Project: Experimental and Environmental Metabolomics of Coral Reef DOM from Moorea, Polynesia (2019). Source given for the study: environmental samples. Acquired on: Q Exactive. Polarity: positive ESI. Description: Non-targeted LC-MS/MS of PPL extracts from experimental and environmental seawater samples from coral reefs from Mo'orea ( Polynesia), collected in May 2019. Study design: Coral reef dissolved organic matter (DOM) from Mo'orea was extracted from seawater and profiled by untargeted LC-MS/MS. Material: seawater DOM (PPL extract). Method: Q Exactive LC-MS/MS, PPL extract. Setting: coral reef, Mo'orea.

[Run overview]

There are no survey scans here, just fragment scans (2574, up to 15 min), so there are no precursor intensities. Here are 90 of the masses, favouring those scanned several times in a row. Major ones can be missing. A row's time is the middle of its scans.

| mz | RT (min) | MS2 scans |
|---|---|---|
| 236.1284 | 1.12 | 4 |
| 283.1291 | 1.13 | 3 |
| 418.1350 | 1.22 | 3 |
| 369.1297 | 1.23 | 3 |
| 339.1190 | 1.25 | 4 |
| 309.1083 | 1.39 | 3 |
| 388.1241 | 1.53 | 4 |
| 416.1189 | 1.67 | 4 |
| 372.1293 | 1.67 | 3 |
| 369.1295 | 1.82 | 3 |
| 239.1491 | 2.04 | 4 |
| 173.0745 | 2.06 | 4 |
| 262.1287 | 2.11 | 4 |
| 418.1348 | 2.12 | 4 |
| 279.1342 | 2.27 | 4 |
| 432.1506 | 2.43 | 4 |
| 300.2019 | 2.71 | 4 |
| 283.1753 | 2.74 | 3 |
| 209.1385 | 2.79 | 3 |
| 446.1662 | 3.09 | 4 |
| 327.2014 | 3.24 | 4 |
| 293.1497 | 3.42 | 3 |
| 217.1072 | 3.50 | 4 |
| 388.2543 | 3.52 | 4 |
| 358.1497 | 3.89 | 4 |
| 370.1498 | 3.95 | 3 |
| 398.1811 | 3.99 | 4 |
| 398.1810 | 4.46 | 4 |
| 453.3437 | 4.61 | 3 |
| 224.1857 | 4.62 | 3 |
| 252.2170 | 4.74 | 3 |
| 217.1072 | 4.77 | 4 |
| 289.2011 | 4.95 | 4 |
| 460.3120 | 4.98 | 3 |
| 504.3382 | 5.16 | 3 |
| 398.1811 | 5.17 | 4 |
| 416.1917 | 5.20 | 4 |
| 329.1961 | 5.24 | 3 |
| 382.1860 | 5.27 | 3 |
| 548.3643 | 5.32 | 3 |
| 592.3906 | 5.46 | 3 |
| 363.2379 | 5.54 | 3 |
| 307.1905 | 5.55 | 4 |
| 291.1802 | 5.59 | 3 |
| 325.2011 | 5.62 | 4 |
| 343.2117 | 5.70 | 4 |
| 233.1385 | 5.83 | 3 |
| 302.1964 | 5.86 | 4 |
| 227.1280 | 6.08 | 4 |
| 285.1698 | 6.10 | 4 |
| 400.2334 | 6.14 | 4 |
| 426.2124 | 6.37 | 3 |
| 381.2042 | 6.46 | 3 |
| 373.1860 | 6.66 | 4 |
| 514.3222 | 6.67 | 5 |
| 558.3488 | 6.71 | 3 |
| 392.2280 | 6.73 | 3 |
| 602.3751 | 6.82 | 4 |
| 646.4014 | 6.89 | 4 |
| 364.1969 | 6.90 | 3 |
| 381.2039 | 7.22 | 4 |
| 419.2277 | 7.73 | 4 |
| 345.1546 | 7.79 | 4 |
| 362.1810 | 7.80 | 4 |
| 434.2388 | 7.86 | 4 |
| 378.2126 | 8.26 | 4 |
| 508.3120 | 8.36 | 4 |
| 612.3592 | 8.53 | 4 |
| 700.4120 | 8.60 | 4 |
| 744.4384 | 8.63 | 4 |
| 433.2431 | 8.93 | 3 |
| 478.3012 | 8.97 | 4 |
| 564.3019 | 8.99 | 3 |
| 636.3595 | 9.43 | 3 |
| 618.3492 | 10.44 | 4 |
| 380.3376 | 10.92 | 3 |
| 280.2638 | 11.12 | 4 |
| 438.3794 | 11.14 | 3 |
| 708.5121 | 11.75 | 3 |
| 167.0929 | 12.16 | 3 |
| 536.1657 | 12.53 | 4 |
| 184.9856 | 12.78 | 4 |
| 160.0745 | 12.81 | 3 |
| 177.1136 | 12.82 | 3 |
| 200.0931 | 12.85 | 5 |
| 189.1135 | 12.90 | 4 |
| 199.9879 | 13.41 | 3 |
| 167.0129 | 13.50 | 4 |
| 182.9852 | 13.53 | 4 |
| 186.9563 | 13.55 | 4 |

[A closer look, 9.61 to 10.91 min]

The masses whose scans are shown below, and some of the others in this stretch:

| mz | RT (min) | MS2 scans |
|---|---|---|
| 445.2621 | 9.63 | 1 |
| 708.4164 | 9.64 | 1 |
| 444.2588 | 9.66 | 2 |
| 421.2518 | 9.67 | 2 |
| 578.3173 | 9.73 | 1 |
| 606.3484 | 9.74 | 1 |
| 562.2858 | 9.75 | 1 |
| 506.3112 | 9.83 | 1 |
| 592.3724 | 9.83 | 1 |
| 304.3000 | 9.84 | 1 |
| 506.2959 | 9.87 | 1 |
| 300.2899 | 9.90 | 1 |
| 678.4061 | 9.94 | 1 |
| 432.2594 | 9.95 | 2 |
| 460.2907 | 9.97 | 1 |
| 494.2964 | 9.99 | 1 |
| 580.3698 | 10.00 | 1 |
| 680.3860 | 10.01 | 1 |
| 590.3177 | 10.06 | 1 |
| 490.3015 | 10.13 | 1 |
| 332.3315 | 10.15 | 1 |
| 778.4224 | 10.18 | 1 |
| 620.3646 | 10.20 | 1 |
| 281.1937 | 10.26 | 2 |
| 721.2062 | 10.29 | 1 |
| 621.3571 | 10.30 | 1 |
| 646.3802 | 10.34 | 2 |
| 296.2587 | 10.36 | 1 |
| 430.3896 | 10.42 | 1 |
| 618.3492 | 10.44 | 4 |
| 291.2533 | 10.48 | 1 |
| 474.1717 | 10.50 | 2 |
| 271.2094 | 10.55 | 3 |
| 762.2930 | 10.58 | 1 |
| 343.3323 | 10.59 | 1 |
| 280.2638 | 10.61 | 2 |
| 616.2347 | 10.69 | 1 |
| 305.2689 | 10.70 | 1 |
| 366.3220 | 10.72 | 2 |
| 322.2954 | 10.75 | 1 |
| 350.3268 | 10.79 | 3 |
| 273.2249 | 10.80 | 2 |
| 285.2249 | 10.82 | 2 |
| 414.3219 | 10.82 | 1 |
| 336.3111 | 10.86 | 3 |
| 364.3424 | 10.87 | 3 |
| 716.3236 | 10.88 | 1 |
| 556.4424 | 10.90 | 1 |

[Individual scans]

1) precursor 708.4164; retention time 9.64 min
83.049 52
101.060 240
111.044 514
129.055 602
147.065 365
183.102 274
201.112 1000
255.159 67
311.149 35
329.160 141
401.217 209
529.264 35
Assigned product ions: 201.112 C10H17O4+, 183.102 C10H15O3+, 147.065 C6H11O4+, 129.055 C6H9O3+, 111.044 C6H7O2+, 101.060 C5H9O2+. Likely formula C34H58O14 ([M+NH4]+, ion C34H62NO14+). Confidence 0.91.
Possible structures for C34H58O14 [M+NH4]+ (probability): O=C(CCCCC(=O)OCCCCOC(=O)CCCCC(=O)OCCCCOC(=O)CCCCC(=O)OCCCCO)OCCCCO (in silico): 0.14; not listed: 0.86

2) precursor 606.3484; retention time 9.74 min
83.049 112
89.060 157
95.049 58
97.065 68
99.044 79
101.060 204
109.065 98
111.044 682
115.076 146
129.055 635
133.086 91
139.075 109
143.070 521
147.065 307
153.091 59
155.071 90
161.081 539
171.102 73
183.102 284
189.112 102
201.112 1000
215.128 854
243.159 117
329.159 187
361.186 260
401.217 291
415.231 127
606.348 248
Likely formula C29H48O12 ([M+NH4]+, ion C29H52NO12+). Confidence 0.97. Likely class: Carboxylic acids and derivatives.

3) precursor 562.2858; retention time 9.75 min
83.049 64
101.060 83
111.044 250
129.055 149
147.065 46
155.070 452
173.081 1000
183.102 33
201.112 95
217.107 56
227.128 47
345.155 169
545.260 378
Assigned product ions: 173.081 C8H13O4+, 155.070 C8H11O3+. Best ion formula, uncertain: C26H44NO12+. Confidence 0.69.

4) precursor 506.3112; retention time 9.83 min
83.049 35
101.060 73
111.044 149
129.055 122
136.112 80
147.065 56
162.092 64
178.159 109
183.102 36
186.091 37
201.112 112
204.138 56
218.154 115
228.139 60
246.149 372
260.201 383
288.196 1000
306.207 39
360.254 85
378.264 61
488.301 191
Fragments: 288.196 C18H26NO2+, 260.201 C17H26NO+. Likely formula C28H43NO7 ([M+H]+, ion C28H44NO7+). Confidence 0.99.

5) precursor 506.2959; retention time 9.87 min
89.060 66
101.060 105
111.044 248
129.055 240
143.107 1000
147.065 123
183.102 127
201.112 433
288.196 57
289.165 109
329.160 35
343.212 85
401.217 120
Fragment formulas: 201.112 C10H17O4+, 143.107 C8H15O2+, 111.044 C6H7O2+. Likely formula C24H40O10 ([M+NH4]+, ion C24H44NO10+). Confidence 0.98. Likely class: Carboxylic acids and derivatives.

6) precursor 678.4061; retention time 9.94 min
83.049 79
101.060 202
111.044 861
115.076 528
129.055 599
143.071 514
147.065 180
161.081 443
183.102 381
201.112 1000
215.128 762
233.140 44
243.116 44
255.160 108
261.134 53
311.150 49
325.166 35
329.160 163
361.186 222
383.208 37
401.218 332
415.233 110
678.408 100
Assigned ions: 215.128 C11H19O4+, 201.112 C10H17O4+, 111.044 C6H7O2+. Likely formula C33H56O13 ([M+NH4]+, ion C33H60NO13+). Confidence 0.90.

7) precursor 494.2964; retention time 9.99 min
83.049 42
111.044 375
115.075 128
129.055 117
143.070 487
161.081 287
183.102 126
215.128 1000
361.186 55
Assigned ions: 215.128 C11H19O4+, 161.081 C7H13O4+, 143.070 C7H11O3+, 111.044 C6H7O2+. Likely formula C23H40O10 ([M+NH4]+, ion C23H44NO10+). Confidence 0.99.

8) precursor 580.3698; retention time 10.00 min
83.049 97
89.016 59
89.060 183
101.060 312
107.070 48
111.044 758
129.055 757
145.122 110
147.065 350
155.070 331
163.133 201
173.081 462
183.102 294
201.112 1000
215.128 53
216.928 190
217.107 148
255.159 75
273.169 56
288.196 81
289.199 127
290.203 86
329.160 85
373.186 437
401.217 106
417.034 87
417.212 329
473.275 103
Peaks explained: 201.112 C10H17O4+, 173.081 C8H13O4+, 129.055 C6H9O3+, 111.044 C6H7O2+. Likely formula C28H50O11 ([M+NH4]+, ion C28H54NO11+). Confidence 0.99. Likely class: Carboxylic acids and derivatives.

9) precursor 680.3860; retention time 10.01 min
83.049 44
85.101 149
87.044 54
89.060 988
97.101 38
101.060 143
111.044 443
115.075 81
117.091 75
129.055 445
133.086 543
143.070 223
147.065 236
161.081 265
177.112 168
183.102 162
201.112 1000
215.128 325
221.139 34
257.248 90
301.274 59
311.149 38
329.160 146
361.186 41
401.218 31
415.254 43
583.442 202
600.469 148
Likely formula C32H54O14 ([M+NH4]+, ion C32H58NO14+). Confidence 0.91.

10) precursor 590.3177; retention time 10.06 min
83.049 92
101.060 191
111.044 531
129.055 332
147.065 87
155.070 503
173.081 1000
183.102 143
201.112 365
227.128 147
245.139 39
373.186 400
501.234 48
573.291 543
Likely formula C28H44O12 ([M+NH4]+, ion C28H48NO12+). Confidence 0.98.

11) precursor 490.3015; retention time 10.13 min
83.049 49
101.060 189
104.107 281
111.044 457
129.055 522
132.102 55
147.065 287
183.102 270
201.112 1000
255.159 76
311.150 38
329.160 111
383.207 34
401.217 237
Fragment formulas: 201.112 C10H17O4+, 129.055 C6H9O3+. Best ion formula, uncertain: C24H44NO9+. Confidence 0.88.

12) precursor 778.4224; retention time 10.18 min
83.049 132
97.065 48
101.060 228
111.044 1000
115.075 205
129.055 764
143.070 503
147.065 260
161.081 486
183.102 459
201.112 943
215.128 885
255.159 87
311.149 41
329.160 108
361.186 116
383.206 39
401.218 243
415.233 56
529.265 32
Peaks explained: 215.128 C11H19O4+, 201.112 C10H17O4+, 161.081 C7H13O4+, 143.070 C7H11O3+, 129.055 C6H9O3+, 111.044 C6H7O2+. Likely formula C37H60O16 ([M+NH4]+, ion C37H64NO16+). Confidence 0.90.

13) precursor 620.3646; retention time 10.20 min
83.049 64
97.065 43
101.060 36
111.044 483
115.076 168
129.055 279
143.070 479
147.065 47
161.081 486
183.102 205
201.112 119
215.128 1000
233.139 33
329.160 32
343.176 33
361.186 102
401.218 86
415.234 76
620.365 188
Likely formula C30H50O12 ([M+NH4]+, ion C30H54NO12+). Confidence 0.91.

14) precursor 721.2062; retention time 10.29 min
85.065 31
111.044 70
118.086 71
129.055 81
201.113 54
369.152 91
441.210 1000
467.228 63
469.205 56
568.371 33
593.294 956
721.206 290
C31H37BrF3N8O4+ fits the precursor's mass; [M+H]+ of C31H36BrF3N8O4. Structure not assigned.

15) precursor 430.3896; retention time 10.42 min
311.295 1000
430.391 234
Composition C25H52NO4+; not identified further. Confidence 0.93.

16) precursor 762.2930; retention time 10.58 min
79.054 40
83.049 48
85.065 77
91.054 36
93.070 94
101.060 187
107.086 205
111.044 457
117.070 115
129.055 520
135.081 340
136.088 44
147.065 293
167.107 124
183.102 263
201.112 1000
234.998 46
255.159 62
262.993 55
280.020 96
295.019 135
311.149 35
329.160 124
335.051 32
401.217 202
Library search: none. Formula: undetermined. Small ions: 147.065 C6H11O4+, 135.081 C9H11O+, 129.055 C6H9O3+, 111.044 C6H7O2+, 107.086 C8H11+.

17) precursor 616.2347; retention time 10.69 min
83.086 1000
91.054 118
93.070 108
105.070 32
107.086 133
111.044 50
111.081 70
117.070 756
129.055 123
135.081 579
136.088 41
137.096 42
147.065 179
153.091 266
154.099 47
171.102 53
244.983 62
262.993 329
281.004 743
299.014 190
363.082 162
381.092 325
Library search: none. Formula: undetermined. Small ions: 153.091 C9H13O2+, 147.065 C6H11O4+, 135.081 C9H11O+, 117.070 C9H9+, 83.086 C6H11+.

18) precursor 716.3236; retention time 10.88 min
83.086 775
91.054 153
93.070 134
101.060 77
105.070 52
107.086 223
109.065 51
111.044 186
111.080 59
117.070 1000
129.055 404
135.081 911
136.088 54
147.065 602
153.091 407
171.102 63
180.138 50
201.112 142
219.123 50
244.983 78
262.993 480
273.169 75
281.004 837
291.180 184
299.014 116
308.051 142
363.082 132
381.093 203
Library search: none. Formula candidates: C28H56NNaO16P+, score 0.13. Small ions: 153.091 C9H13O2+, 147.065 C6H11O4+, 135.081 C9H11O+, 117.070 C9H9+, 83.086 C6H11+.

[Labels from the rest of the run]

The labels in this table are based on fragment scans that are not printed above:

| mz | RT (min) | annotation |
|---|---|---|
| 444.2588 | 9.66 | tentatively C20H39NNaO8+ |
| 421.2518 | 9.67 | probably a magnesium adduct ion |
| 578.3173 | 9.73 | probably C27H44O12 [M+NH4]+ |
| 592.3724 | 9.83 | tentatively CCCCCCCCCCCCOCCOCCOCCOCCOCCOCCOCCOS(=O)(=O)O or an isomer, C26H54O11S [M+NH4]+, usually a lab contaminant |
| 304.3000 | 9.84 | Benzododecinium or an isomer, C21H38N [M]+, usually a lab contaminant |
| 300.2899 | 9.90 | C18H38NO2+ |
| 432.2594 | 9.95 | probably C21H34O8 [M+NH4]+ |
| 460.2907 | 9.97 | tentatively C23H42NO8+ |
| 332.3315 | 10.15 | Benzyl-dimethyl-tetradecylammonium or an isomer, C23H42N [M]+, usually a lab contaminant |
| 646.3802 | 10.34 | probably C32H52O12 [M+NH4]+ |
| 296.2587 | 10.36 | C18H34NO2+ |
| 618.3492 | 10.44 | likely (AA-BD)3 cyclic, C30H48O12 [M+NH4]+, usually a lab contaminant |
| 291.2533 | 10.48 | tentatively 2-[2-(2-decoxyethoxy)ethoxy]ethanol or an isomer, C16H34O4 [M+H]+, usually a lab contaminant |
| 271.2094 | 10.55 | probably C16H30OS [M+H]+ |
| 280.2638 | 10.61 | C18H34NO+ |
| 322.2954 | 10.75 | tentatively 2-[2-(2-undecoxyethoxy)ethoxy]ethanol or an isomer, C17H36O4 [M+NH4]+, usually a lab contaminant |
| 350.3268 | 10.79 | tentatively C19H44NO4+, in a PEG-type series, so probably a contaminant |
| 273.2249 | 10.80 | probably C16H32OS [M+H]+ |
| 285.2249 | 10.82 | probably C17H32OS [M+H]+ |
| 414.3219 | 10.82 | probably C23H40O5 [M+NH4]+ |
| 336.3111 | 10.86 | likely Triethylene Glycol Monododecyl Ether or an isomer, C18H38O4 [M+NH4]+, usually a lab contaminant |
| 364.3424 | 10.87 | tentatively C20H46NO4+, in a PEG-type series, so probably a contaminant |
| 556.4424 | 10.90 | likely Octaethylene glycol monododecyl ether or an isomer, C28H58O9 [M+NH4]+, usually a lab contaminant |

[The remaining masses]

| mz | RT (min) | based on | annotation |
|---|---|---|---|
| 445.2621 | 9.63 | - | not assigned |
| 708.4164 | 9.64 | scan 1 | probably C34H58O14 [M+NH4]+ |
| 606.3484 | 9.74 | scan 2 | probably C29H48O12 [M+NH4]+ |
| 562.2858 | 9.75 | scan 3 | tentatively C26H44NO12+ |
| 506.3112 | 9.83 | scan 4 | probably C28H43NO7 [M+H]+ |
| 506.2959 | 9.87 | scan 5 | probably C24H40O10 [M+NH4]+ |
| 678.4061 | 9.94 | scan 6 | probably C33H56O13 [M+NH4]+ |
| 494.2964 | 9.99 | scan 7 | probably C23H40O10 [M+NH4]+ |
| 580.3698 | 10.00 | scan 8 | probably C28H50O11 [M+NH4]+ |
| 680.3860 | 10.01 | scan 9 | probably C32H54O14 [M+NH4]+ |
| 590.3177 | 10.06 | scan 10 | probably C28H44O12 [M+NH4]+ |
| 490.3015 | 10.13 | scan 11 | tentatively C24H44NO9+ |
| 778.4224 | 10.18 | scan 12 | probably C37H60O16 [M+NH4]+ |
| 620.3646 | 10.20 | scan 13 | probably C30H50O12 [M+NH4]+ |
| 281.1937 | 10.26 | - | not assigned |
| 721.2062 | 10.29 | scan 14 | probably C31H36BrF3N8O4 [M+H]+ |
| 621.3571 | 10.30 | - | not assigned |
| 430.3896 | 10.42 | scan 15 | C25H52NO4+ |
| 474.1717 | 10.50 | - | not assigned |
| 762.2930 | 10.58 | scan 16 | not assigned |
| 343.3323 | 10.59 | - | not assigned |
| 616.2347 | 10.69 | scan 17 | not assigned |
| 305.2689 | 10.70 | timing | probably [M+H]+ of the molecule that gives 322.2954 (tentatively 2-[2-(2-undecoxyethoxy)ethoxy]ethanol or an isomer), usually a lab contaminant |
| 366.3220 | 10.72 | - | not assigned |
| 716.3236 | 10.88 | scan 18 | not assigned |

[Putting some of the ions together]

- At 10.75 min, 2 masses probably come from one molecule, tentatively 2-[2-(2-undecoxyethoxy)ethoxy]ethanol or an isomer (C17H36O4), usually a lab contaminant: 322.2954 [M+NH4]+ and 305.2689 [M+H]+.